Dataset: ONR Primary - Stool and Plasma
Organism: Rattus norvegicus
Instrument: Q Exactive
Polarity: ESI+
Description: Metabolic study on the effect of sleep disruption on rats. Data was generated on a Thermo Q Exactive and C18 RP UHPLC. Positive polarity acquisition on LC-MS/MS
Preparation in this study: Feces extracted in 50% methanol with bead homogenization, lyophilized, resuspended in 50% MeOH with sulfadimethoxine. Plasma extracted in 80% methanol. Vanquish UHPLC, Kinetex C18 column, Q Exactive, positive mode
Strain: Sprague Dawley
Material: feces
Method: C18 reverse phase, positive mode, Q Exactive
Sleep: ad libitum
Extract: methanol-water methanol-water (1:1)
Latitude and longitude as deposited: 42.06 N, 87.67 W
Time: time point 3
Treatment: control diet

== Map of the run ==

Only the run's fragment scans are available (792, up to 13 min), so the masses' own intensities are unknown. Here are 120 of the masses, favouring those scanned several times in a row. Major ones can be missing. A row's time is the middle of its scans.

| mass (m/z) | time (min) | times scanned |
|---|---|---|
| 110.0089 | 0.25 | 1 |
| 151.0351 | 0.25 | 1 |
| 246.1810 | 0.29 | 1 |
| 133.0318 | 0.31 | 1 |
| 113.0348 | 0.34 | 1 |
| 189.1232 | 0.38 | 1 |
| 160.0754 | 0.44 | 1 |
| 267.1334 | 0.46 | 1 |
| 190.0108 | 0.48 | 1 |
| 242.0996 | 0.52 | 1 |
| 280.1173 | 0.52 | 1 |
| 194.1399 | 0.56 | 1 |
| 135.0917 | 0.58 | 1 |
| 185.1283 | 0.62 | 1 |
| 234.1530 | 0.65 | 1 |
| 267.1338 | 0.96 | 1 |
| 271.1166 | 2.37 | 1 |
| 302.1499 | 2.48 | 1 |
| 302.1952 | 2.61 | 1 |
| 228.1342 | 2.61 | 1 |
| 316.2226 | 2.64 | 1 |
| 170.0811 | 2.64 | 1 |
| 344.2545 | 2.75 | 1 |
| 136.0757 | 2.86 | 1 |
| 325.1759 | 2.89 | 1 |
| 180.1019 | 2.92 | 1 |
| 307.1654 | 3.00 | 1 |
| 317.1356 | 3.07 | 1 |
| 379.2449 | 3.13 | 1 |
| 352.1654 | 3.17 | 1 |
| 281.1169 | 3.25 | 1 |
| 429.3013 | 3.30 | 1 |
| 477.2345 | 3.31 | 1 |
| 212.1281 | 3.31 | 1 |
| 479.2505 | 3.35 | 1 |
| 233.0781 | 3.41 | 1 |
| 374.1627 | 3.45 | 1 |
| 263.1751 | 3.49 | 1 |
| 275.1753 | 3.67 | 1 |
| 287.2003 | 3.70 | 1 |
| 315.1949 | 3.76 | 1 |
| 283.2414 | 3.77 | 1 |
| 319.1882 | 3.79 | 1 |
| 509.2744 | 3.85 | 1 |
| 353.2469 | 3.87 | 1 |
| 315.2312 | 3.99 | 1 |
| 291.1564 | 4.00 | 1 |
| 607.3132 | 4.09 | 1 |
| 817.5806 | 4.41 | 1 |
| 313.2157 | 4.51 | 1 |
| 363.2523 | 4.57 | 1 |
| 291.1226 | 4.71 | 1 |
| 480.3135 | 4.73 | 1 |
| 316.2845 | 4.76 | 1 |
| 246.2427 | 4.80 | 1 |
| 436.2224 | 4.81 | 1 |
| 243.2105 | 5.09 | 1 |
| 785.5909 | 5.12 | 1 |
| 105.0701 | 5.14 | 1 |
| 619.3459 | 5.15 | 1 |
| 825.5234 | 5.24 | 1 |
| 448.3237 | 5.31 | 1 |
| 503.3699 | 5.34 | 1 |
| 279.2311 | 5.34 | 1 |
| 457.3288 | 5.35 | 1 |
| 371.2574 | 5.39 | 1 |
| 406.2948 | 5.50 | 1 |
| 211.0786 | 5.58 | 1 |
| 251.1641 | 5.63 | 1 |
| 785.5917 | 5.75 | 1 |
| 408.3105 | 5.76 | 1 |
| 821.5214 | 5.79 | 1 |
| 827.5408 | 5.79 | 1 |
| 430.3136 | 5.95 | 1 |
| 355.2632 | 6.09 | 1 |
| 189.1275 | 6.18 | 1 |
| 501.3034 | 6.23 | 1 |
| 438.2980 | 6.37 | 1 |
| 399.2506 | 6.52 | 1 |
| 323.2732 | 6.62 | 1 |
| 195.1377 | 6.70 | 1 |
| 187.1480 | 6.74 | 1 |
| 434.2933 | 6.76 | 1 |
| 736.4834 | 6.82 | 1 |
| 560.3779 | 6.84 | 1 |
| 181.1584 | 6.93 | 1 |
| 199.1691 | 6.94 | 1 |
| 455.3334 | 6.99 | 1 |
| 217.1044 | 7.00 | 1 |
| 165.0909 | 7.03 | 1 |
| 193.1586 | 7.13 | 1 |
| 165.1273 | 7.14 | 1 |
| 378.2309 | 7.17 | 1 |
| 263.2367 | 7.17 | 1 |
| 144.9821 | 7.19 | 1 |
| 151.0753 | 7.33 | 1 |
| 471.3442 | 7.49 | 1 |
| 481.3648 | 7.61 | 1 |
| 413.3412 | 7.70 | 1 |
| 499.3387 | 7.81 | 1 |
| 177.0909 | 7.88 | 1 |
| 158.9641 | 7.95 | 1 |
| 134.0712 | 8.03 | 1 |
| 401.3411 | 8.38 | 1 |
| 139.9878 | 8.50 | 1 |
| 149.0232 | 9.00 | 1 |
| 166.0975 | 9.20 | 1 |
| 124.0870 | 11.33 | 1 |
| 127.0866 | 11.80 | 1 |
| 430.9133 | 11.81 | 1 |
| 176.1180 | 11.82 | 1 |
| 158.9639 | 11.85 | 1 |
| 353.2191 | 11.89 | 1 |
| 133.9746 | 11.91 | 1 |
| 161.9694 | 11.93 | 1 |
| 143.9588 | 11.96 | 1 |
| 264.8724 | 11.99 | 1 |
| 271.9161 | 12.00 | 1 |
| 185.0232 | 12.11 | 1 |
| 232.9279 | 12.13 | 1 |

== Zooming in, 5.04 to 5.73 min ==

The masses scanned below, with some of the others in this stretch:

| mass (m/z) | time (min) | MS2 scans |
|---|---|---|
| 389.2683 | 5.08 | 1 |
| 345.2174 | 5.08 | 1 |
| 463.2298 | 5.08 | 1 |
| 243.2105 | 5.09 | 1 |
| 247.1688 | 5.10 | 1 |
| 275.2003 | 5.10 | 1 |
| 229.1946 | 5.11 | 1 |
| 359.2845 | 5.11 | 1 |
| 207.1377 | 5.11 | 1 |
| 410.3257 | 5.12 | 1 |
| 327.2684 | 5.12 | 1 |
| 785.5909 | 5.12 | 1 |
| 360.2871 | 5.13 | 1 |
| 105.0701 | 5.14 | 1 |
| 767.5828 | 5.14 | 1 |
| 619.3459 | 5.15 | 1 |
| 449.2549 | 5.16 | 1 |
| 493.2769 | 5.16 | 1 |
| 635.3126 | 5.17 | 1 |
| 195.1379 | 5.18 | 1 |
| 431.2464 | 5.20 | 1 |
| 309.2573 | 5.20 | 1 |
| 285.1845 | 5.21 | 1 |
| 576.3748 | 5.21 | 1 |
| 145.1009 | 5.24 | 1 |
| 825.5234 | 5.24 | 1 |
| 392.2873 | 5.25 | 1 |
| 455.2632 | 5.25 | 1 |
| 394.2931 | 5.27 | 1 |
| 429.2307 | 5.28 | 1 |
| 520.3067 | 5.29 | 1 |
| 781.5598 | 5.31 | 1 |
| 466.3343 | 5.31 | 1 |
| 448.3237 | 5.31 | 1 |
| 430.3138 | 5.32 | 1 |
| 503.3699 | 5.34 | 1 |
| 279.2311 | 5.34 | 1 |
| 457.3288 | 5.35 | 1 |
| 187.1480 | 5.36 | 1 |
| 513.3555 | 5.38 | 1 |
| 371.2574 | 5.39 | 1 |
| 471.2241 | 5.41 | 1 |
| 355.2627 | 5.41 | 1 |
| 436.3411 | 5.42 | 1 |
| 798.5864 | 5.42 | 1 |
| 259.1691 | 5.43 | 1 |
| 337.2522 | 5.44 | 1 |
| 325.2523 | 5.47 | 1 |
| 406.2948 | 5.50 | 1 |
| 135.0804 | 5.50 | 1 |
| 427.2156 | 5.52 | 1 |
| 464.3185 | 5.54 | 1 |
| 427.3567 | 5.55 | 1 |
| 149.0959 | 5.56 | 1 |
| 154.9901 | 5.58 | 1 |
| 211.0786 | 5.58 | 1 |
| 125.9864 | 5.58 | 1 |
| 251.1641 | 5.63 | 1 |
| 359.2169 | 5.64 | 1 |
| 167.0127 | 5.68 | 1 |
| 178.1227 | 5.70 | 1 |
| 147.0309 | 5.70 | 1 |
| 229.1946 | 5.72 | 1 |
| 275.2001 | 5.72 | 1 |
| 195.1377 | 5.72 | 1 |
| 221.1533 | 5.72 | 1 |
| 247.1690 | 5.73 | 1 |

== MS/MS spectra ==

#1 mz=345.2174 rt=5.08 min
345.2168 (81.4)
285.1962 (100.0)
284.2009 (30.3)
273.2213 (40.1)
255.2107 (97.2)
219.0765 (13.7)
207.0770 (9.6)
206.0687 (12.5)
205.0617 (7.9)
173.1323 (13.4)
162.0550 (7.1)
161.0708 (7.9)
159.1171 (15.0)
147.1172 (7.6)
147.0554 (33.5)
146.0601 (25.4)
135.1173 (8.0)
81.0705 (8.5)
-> Ion C20H29N2O3+, likely [M+H]+ of C20H28N2O3; structure open. This scan alone may not settle the call.
Peaks:
345.2168 C20H29N2O3+ precursor
285.1962 C18H25N2O+ loss of C2H4O2
284.2009 C19H26NO+ loss of CH3NO2
273.2213 C19H29O+ loss of CN2O2
255.2107 C19H27+ loss of CH2N2O3
219.0765 C11H11N2O3+ loss of C9H18
207.0770 C10H11N2O3+ loss of C10H18
206.0687 C10H10N2O3+•
205.0617 C10H9N2O3+ loss of C10H20
173.1323 C13H17+ loss of C7H12N2O3
162.0550 C9H8NO2+ loss of C11H21NO
161.0708 C9H9N2O+ loss of C11H20O2
159.1171 C12H15+ loss of C8H14N2O3
147.1172 C11H15+ loss of C9H14N2O3
147.0554 C8H7N2O+ loss of C12H22O2
146.0601 C9H8NO+ loss of C11H21NO2
135.1173 C10H15+
81.0705 C6H9+

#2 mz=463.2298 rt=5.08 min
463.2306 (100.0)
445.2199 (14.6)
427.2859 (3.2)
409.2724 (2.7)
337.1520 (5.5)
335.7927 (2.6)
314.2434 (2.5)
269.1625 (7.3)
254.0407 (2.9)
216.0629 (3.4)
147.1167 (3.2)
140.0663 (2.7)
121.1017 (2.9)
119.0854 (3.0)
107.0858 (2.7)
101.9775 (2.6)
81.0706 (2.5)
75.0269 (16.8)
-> Ion formula probably C23H36NaO8+. This scan alone may not settle the call.

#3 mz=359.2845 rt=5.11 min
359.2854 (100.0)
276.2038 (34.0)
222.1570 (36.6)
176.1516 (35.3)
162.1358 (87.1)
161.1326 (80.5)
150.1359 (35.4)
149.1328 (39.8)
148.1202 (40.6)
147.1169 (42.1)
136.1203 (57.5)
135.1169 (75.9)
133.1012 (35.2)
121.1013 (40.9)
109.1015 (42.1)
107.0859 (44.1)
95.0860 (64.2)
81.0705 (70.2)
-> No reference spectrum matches. Formula: undetermined. Fragments with one fitting formula: 149.1328 C11H17+, 147.1169 C11H15+, 135.1169 C10H15+, 133.1012 C10H13+, 121.1013 C9H13+, 109.1015 C8H13+, 107.0859 C8H11+, 95.0860 C7H11+, 81.0705 C6H9+.

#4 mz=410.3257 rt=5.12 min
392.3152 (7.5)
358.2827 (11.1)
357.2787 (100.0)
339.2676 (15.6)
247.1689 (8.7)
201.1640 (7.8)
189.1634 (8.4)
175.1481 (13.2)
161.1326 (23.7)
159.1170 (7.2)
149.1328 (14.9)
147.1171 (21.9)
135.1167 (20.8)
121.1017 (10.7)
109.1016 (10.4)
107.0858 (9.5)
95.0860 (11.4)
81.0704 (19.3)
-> [M+NH4]+ of C24H40O4; probably Deoxycholic acid, CC(CCC(=O)O)C1CCC2C3CCC4CC(O)CCC4(C)C3CC(O)C12C or a near isomer. Class: Steroids and steroid derivatives.
Possible structures for C24H40O4 [M+NH4]+ (probability):
Deoxycholic acid, CC(CCC(=O)O)C1CCC2C3CCC4CC(O)CCC4(C)C3CC(O)C12C (26%)
Hyodeoxycholic acid, CC(CCC(=O)O)C1CCC2C3CC(O)C4CC(O)CCC4(C)C3CCC12C (8%)
ChenoDeoxyCholic acid, CC(CCC(=O)O)C1CCC2C3C(O)CC4CC(O)CCC4(C)C3CCC12C (8%)
CC(CCC(=O)O)C1CCC2C3CCC4CC(O)CCC4(C)C3C(O)CC12C (4%)
11beta,12beta-Dihydroxy-5beta-cholan-24-oic Acid, CC(CCC(=O)O)C1CCC2C3CCC4CCCCC4(C)C3C(O)C(O)C12C (4%)
something else (50%)
Peaks:
392.3152 C24H42NO3+ loss of H2O
357.2787 C24H37O2+ loss of 2 H2O + NH3
339.2676 C24H35O+
201.1640 C15H21+
189.1634 C14H21+
175.1481 C13H19+
161.1326 C12H17+
159.1170 C12H15+
149.1328 C11H17+
147.1171 C11H15+
135.1167 C10H15+
121.1017 C9H13+
109.1016 C8H13+
107.0858 C8H11+
95.0860 C7H11+
81.0704 C6H9+

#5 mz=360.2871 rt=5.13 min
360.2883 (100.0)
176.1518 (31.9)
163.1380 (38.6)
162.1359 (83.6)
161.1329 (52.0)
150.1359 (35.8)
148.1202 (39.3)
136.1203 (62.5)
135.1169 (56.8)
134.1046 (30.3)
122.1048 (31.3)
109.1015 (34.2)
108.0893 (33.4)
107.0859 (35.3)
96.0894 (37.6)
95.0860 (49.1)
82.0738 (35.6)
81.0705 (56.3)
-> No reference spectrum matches. Formula: undetermined. Fragments with one fitting formula: 135.1169 C10H15+, 109.1015 C8H13+, 107.0859 C8H11+, 95.0860 C7H11+, 81.0705 C6H9+.

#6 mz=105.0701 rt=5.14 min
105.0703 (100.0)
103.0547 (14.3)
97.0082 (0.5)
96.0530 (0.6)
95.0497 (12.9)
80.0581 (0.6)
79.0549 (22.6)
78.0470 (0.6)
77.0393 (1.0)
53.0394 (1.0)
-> Ion formula C8H9+; adduct and structure open.

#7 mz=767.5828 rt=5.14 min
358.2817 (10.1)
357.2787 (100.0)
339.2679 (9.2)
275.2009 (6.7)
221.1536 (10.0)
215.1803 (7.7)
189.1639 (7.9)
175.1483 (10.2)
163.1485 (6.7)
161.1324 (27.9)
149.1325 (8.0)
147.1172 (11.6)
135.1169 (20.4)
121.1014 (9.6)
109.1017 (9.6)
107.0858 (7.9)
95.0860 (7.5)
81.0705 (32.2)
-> [M+H]+ of C48H78O7; a weak lead is CC(CCC(=O)OC1CCC2(C)C(CCC3C2CC(O)C2(C)C(C(C)CCC(=O)O)CCC32)C1)C1CCC2C3CCC4CC(O)CCC4(C)C3CC(O)C12C or something close to it. Class: Steroids and steroid derivatives.
Peaks:
357.2787 C24H37O2+
339.2679 C24H35O+
275.2009 C18H27O2+
221.1536 C14H21O2+
215.1803 C16H23+
189.1639 C14H21+
175.1483 C13H19+
163.1485 C12H19+
161.1324 C12H17+
149.1325 C11H17+
147.1172 C11H15+
135.1169 C10H15+
121.1014 C9H13+
109.1017 C8H13+
107.0858 C8H11+
95.0860 C7H11+
81.0705 C6H9+

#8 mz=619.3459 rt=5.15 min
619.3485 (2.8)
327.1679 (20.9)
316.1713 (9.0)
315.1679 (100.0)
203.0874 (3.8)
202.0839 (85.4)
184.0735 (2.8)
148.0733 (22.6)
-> [M+Na]+ of C33H48N4O6, probably Stercobilinogen, CCC1C(=O)NC(Cc2[nH]c(Cc3[nH]c(CC4NC(=O)C(C)C4CC)c(C)c3CCC(=O)O)c(CCC(=O)O)c2C)C1C.
Possible structures for C33H48N4O6 [M+Na]+ (probability):
Stercobilinogen, CCC1C(=O)NC(Cc2[nH]c(Cc3[nH]c(CC4NC(=O)C(C)C4CC)c(C)c3CCC(=O)O)c(CCC(=O)O)c2C)C1C (77%)
something else (23%)
Peaks:
619.3485 C33H48N4NaO6+ precursor
202.0839 C10H13NNaO2+
148.0733 C7H11NNaO+

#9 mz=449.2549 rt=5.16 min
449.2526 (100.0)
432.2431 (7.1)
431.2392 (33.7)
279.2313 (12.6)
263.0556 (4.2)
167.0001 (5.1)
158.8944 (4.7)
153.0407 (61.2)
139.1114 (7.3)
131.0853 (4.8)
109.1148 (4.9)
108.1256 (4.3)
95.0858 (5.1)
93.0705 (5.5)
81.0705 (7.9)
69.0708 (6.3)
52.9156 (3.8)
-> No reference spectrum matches. Formula: undetermined. Fragments with one fitting formula: 131.0853 C10H11+, 95.0858 C7H11+, 93.0705 C7H9+, 81.0705 C6H9+.

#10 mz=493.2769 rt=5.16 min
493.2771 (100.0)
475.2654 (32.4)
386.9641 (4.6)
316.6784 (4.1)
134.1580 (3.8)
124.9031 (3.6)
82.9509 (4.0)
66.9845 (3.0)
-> Ion formula probably C25H42NaO8+.

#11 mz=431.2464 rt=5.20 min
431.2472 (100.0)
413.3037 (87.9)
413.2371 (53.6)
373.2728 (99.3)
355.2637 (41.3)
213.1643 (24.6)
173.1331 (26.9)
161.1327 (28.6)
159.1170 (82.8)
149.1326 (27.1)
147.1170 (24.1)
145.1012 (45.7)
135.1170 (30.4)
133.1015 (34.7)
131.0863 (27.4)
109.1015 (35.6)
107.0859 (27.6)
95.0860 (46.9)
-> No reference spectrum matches. Formula: undetermined. Mass differences fit H2O to 413.2371. Fragments with one fitting formula: 173.1331 C13H17+, 161.1327 C12H17+, 159.1170 C12H15+, 149.1326 C11H17+, 147.1170 C11H15+, 145.1012 C11H13+, 135.1170 C10H15+, 133.1015 C10H13+, 131.0863 C10H11+, 109.1015 C8H13+, 107.0859 C8H11+, 95.0860 C7H11+.

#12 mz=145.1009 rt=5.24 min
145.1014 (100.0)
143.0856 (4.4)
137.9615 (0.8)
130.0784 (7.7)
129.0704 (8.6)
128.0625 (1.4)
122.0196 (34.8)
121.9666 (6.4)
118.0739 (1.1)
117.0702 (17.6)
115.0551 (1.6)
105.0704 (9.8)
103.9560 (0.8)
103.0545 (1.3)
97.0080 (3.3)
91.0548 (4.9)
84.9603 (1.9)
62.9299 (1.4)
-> Ion formula C11H13+; adduct and structure open.
Possible structures for C11H14O [M+H-H2O]+ (probability):
4-methyl-1,2,3,4-tetrahydronaphthalen-1-ol, CC1CCC(O)c2ccccc21 (4%)
1-methyl-3,4-dihydro-2H-naphthalen-1-ol, CC1(O)CCCc2ccccc21 (4%)
2,2-dimethyl-1,3-dihydroinden-1-ol, CC1(C)Cc2ccccc2C1O (3%)
something else (89%)
Peaks:
145.1014 C11H13+ precursor
130.0784 C10H10+•
129.0704 C10H9+ loss of CH4
117.0702 C9H9+ loss of C2H4
115.0551 C9H7+ loss of C2H6
105.0704 C8H9+ loss of C3H4
91.0548 C7H7+ loss of C4H6

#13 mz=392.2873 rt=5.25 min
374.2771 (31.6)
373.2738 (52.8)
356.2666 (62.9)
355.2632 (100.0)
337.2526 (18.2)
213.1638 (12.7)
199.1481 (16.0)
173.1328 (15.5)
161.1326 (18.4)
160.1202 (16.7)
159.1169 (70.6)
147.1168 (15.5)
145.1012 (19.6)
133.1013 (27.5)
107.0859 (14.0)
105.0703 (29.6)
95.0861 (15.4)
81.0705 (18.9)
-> Ion C24H39O4+, likely [M+H]+ of C24H38O4; structure open. Class: Steroids and steroid derivatives. What was isolated is the M+1 isotope of that ion.

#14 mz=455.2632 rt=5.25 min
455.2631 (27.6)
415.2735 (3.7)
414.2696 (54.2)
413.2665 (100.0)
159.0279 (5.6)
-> Ion formula probably C23H36N4NaO4+. This ion alone may not settle the call.
Peaks:
455.2631 C23H36N4NaO4+ precursor
413.2665 C22H36N3NaO3+•
159.0279 C5H4N4NaO+

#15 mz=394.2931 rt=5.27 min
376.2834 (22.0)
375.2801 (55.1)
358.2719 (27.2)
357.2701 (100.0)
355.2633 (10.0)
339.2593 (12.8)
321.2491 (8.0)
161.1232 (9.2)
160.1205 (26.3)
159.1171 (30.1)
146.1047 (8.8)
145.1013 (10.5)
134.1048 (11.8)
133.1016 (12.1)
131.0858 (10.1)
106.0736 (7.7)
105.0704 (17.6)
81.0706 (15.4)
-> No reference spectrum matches. Formula: undetermined. Fragments with one fitting formula: 159.1171 C12H15+, 145.1013 C11H13+, 133.1016 C10H13+, 131.0858 C10H11+, 105.0704 C8H9+, 81.0706 C6H9+.

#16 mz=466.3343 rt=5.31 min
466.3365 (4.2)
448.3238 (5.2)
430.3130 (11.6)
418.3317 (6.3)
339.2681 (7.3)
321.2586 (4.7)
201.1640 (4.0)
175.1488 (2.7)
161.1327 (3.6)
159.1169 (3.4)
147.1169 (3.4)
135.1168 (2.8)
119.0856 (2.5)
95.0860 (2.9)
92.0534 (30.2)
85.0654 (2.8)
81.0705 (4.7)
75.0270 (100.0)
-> [M+H]+ of C27H47NO3S; a weak lead is CSCCNC(=O)CCC(C)C1CCC2C3CCC4CC(O)CCC4(C)C3CC(O)C12C or something close to it. Class: Steroids and steroid derivatives.
Possible structures for C27H47NO3S [M+H]+ (probability):
CSCCNC(=O)CCC(C)C1CCC2C3CCC4CC(O)CCC4(C)C3CC(O)C12C (31%)
CSCCNC(=O)CCC(C)C1CCC2C3C(O)CC4CC(O)CCC4(C)C3CCC12C (19%)
something else (50%)
Peaks:
466.3365 C27H48NO3S+ precursor
448.3238 C27H46NO2S+ loss of H2O
430.3130 C27H44NOS+ loss of 2 H2O
418.3317 C26H44NO3+ loss of CH4S
339.2681 C24H35O+
321.2586 C24H33+
92.0534 C3H10NS+
81.0705 C6H9+
75.0270 C3H7S+

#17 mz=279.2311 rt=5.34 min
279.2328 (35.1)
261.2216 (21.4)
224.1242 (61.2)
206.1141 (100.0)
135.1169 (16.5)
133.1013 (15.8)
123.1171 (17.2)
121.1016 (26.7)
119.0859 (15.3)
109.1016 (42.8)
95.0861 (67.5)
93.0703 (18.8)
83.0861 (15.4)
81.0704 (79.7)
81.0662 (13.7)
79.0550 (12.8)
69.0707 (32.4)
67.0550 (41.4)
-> Ion formula C18H31O2+; adduct and structure open. Class: Fatty Acyls.
Peaks:
279.2328 C18H31O2+ precursor
261.2216 C18H29O+ loss of H2O
135.1169 C10H15+ loss of C8H16O2
133.1013 C10H13+ loss of C8H18O2
123.1171 C9H15+ loss of C9H16O2
121.1016 C9H13+ loss of C9H18O2
119.0859 C9H11+ loss of C9H20O2
109.1016 C8H13+ loss of C10H18O2
95.0861 C7H11+ loss of C11H20O2
93.0703 C7H9+ loss of C11H22O2
83.0861 C6H11+ loss of C12H20O2
81.0704 C6H9+ loss of C12H22O2
79.0550 C6H7+
69.0707 C5H9+
67.0550 C5H7+

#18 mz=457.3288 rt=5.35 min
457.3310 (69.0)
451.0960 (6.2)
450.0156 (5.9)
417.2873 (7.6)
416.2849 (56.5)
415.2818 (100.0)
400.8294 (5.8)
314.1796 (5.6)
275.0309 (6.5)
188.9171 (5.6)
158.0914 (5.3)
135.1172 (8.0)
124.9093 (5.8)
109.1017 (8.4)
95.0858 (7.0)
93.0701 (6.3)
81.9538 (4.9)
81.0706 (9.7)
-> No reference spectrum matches. Formula: undetermined. Mass differences fit C3H6 to 415.2818. Fragments with one fitting formula: 135.1172 C10H15+, 109.1017 C8H13+, 95.0858 C7H11+, 93.0701 C7H9+, 81.0706 C6H9+.

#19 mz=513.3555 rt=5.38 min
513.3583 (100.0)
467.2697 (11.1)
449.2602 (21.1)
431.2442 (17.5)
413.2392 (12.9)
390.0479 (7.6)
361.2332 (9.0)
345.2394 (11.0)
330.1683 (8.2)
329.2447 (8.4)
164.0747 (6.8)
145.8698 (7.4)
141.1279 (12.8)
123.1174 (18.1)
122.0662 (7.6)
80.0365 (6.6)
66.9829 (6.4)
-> Ion formula C30H50NaO5+; adduct and structure open. This scan alone may not settle the call.

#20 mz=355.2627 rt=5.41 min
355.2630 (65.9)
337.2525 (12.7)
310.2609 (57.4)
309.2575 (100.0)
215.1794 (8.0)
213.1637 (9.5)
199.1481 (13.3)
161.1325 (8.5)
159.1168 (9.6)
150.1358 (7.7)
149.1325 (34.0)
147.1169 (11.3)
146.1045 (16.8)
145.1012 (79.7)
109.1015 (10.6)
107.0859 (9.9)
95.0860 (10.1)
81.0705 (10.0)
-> [M+H-2H2O]+ of C24H38O4, probably 12-Ketolithocholic acid, CC(CCC(=O)O)C1CCC2C3CCC4CC(O)CCC4(C)C3CC(=O)C12C. Class: Steroids and steroid derivatives.
Possible structures for C24H38O4 [M+H-2H2O]+ (probability):
12-Ketolithocholic acid, CC(CCC(=O)O)C1CCC2C3CCC4CC(O)CCC4(C)C3CC(=O)C12C (71%)
something else (29%)
Peaks:
355.2630 C24H35O2+ precursor
337.2525 C24H33O+ loss of H2O
309.2575 C23H33+ loss of CH2O2
215.1794 C16H23+ loss of C8H12O2
213.1637 C16H21+ loss of C8H14O2
199.1481 C15H19+ loss of C9H16O2
161.1325 C12H17+ loss of C12H18O2
159.1168 C12H15+ loss of C12H20O2
149.1325 C11H17+
147.1169 C11H15+
145.1012 C11H13+
109.1015 C8H13+
107.0859 C8H11+
95.0860 C7H11+
81.0705 C6H9+

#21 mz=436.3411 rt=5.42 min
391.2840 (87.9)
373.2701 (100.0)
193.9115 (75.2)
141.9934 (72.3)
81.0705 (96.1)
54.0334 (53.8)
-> Ion formula probably C26H46NO4+.

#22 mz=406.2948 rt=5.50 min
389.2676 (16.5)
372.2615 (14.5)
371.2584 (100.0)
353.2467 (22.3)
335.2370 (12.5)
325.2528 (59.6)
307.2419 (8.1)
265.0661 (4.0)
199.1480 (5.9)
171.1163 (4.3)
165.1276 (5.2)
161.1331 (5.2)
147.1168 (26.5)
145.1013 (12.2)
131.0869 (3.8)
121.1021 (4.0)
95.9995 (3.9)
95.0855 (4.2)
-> [M+NH4]+ of C24H36O4, probably 3,12-Diketocholanic acid, CC(CCC(=O)O)C1CCC2C3CCC4CC(=O)CCC4(C)C3CC(=O)C12C. Class: Steroids and steroid derivatives.
Possible structures for C24H36O4 [M+NH4]+ (probability):
3,12-Diketocholanic acid, CC(CCC(=O)O)C1CCC2C3CCC4CC(=O)CCC4(C)C3CC(=O)C12C (71%)
3,7-Diketocholanic acid, CC(CCC(=O)O)C1CCC2C3C(=O)CC4CC(=O)CCC4(C)C3CCC12C (5%)
something else (24%)
Peaks:
371.2584 C24H35O3+ loss of H2O + NH3
335.2370 C24H31O+
325.2528 C23H33O+
307.2419 C23H31+
199.1480 C15H19+
171.1163 C13H15+
165.1276 C11H17O+
161.1331 C12H17+
147.1168 C11H15+
145.1013 C11H13+
121.1021 C9H13+
95.0855 C7H11+

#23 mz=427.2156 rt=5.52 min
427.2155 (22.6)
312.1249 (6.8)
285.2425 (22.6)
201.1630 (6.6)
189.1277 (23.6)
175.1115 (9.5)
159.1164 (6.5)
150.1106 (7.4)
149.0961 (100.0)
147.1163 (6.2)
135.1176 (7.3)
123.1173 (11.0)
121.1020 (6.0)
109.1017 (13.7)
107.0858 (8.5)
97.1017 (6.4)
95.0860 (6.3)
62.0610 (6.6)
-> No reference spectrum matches. Ranked ion formulas (unconfirmed): C18H35O11+ 0.22. Fragments with one fitting formula: 149.0961 C10H13O+, 135.1176 C10H15+, 123.1173 C9H15+, 121.1020 C9H13+, 109.1017 C8H13+, 107.0858 C8H11+, 97.1017 C7H13+, 95.0860 C7H11+.

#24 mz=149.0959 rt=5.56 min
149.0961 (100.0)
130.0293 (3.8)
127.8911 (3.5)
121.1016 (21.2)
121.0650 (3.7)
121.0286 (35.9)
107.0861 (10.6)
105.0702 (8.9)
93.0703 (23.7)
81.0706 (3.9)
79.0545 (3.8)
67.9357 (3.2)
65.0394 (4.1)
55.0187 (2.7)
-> Ion formula C10H13O+; adduct and structure open. Possibly formed in the source.
Peaks:
149.0961 C10H13O+ precursor
121.1016 C9H13+ loss of CO
121.0650 C8H9O+ loss of C2H4
107.0861 C8H11+ loss of C2H2O
105.0702 C8H9+ loss of C2H4O
93.0703 C7H9+ loss of C3H4O
81.0706 C6H9+ loss of C4H4O
79.0545 C6H7+ loss of C4H6O
65.0394 C5H5+ loss of C5H8O
55.0187 C3H3O+ loss of C7H10

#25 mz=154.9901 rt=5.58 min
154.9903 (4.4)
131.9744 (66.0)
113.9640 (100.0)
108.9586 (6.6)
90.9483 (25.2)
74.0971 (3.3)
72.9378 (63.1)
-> Reads as inorganic or metal-containing ion.

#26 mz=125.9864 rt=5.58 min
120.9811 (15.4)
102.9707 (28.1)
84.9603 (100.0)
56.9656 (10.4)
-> Likely calcium adduct ion: CaC3H4NO2+.

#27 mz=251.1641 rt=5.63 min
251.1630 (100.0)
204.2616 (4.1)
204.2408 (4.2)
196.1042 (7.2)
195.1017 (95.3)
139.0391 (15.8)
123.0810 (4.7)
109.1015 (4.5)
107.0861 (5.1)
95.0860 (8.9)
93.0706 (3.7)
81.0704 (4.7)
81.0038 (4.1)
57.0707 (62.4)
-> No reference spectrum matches. Formula: undetermined. Mass differences fit C4H8 to 195.1017. Fragments with one fitting formula: 139.0391 C7H7O3+, 107.0861 C8H11+, 95.0860 C7H11+.

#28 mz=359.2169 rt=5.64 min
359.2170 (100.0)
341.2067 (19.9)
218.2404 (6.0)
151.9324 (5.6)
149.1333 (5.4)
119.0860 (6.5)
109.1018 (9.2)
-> Ion formula probably C17H31N2O6+. This scan alone may not settle the call.
Possible structures for C17H30N2O6 [M+H]+ (probability):
Bengamide E, COC(C(=O)NC1CCCCNC1=O)C(O)C(O)C(O)C=CC(C)C (14%)
CCC12CN3CC(CC)(CN(C1)C3C(O)C(O)C(O)C(O)CO)C2=O (6%)
COC(C(=O)N1CCCCC(N)C1=O)C(O)C(O)C(O)C=CC(C)C (3%)
something else (77%)
Peaks:
359.2170 C17H31N2O6+ precursor
341.2067 C17H29N2O5+ loss of H2O
149.1333 C11H17+
119.0860 C9H11+
109.1018 C8H13+

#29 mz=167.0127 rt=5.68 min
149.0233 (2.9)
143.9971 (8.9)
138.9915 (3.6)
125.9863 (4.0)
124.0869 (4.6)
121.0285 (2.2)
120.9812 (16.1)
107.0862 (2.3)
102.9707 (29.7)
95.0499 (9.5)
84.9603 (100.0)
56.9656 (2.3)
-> Reads as inorganic or metal-containing ion.

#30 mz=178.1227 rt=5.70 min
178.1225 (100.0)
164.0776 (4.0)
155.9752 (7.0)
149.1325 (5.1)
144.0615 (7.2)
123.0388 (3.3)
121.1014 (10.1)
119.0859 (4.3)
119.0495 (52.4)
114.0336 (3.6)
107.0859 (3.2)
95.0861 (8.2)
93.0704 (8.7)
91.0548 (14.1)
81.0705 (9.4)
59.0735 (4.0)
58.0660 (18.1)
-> Ion C11H16NO+, likely [M]+ of C11H16NO; structure open.
Possible structures for C11H16NO [M]+ (probability):
(2-formylphenyl)methyl-trimethylazanium, C[N+](C)(C)Cc1ccccc1C=O (35%)
trimethyl(phenacyl)azanium, C[N+](C)(C)CC(=O)c1ccccc1 (14%)
(3-formylphenyl)methyl-trimethylazanium, C[N+](C)(C)Cc1cccc(C=O)c1 (12%)
(4-formylphenyl)methyl-trimethylazanium, C[N+](C)(C)Cc1ccc(C=O)cc1 (10%)
something else (29%)
Peaks:
178.1225 C11H16NO+ precursor
121.1014 C9H13+ loss of C2H3NO
119.0859 C9H11+ loss of C2H5NO
119.0495 C8H7O+ loss of C3H9N
107.0859 C8H11+ loss of C3H5NO
95.0861 C7H11+ loss of C4H5NO
93.0704 C7H9+ loss of C4H7NO
91.0548 C7H7+ loss of C4H9NO
81.0705 C6H9+ loss of C5H7NO
58.0660 C3H8N+ loss of C8H8O

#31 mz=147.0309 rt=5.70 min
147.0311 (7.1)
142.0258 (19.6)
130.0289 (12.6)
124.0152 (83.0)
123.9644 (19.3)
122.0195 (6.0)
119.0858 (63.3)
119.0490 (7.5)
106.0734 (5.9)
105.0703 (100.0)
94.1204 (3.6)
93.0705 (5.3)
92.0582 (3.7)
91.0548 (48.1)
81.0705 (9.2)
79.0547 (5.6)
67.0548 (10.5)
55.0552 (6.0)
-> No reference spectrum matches. Formula: undetermined. Fragments with one fitting formula: 67.0548 C5H7+.

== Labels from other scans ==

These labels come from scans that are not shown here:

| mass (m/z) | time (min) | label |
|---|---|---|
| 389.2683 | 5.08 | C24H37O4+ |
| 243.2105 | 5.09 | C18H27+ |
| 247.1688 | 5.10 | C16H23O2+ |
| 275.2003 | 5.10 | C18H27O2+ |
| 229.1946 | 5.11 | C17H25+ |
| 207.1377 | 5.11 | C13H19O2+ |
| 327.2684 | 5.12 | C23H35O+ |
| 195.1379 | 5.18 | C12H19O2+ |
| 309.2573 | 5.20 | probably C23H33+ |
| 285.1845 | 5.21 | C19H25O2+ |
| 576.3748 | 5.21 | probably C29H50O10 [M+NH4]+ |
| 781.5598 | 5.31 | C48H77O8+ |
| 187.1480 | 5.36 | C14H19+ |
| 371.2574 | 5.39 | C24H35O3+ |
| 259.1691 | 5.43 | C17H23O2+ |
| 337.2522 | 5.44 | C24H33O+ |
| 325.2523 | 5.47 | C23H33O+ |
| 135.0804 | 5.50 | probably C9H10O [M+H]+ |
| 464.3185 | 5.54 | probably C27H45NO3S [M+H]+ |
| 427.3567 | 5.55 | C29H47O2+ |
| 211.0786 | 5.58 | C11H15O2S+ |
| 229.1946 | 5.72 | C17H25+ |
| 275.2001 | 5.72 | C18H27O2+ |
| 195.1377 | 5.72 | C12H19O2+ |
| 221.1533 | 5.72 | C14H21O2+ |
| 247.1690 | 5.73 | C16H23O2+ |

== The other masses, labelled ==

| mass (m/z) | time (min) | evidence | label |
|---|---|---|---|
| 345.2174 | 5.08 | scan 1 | probably C20H28N2O3 [M+H]+ |
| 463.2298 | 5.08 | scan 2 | tentatively C23H36NaO8+ |
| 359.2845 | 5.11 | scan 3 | unknown |
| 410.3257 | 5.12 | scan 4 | likely Deoxycholic acid or an isomer, C24H40O4 [M+NH4]+ |
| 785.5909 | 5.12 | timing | probably [2M+H]+ of the molecule that gives 410.3257 (likely Deoxycholic acid or an isomer) |
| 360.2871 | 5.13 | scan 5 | unknown |
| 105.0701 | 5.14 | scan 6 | probably C8H9+ |
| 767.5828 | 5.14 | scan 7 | tentatively CC(CCC(=O)OC1CCC2(C)C(CCC3C2CC(O)C2(C)C(C(C)CCC(=O)O)CCC32)C1)C1CCC2C3CCC4CC(O)CCC4(C)C3CC(O)C12C or an isomer, C48H78O7 [M+H]+ |
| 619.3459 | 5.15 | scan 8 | likely Stercobilinogen, C33H48N4O6 [M+Na]+ |
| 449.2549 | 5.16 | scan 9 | unknown |
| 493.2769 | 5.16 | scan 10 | tentatively C25H42NaO8+ |
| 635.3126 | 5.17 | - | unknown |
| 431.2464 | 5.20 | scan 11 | unknown |
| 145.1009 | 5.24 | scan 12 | C11H13+ |
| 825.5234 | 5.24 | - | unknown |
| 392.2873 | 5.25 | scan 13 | perhaps an isotope peak of C24H39O4+ |
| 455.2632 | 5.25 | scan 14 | tentatively C23H36N4NaO4+ |
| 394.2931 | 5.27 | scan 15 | unknown |
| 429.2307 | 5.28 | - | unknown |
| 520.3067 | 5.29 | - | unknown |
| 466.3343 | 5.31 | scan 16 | tentatively CSCCNC(=O)CCC(C)C1CCC2C3CCC4CC(O)CCC4(C)C3CC(O)C12C or an isomer, C27H47NO3S [M+H]+ |
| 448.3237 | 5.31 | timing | probably [M+H-H2O]+ of the molecule that gives 466.3343 (C27H47NO3S) |
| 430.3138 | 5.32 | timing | probably [M+H-2H2O]+ of the molecule that gives 466.3343 (C27H47NO3S) |
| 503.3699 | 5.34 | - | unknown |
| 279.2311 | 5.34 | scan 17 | C18H31O2+ |
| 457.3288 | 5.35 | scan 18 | unknown |
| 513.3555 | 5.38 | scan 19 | probably C30H50NaO5+ |
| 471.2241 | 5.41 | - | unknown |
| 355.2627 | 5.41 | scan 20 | likely 12-Ketolithocholic acid, C24H38O4 [M+H-2H2O]+ |
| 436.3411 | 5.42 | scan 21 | tentatively C26H46NO4+ |
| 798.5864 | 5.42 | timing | probably [2M+NH4]+ of the molecule that gives 355.2627 (likely 12-Ketolithocholic acid) |
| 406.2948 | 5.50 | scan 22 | likely 3,12-Diketocholanic acid, C24H36O4 [M+NH4]+ |
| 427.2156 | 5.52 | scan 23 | unknown |
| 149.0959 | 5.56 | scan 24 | C10H13O+ |
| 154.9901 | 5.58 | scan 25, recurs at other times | probably an inorganic or metal-containing ion (perhaps background, or a peak's tail) |
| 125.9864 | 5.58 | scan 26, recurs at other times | probably a calcium adduct ion (perhaps background, or a peak's tail) |
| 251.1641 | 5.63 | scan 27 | unknown |
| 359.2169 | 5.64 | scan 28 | tentatively C17H31N2O6+ |
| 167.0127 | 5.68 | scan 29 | probably an inorganic or metal-containing ion |
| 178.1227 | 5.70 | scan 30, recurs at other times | probably C11H16NO [M]+ (perhaps background, or a peak's tail) |
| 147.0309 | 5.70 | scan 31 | unknown |

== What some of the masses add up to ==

- At 5.12 min, 2 masses probably come from one molecule, likely Deoxycholic acid or an isomer (C24H40O4): 410.3257 [M+NH4]+ and 785.5909 [2M+H]+.
- At 5.31 min, 3 masses probably come from one molecule, tentatively CSCCNC(=O)CCC(C)C1CCC2C3CCC4CC(O)CCC4(C)C3CC(O)C12C or an isomer (C27H47NO3S): 466.3343 [M+H]+, 448.3237 [M+H-H2O]+ and 430.3138 [M+H-2H2O]+.
- At 5.41 min, 2 masses probably come from one molecule, likely 12-Ketolithocholic acid (C24H38O4): 355.2627 [M+H-2H2O]+ and 798.5864 [2M+NH4]+.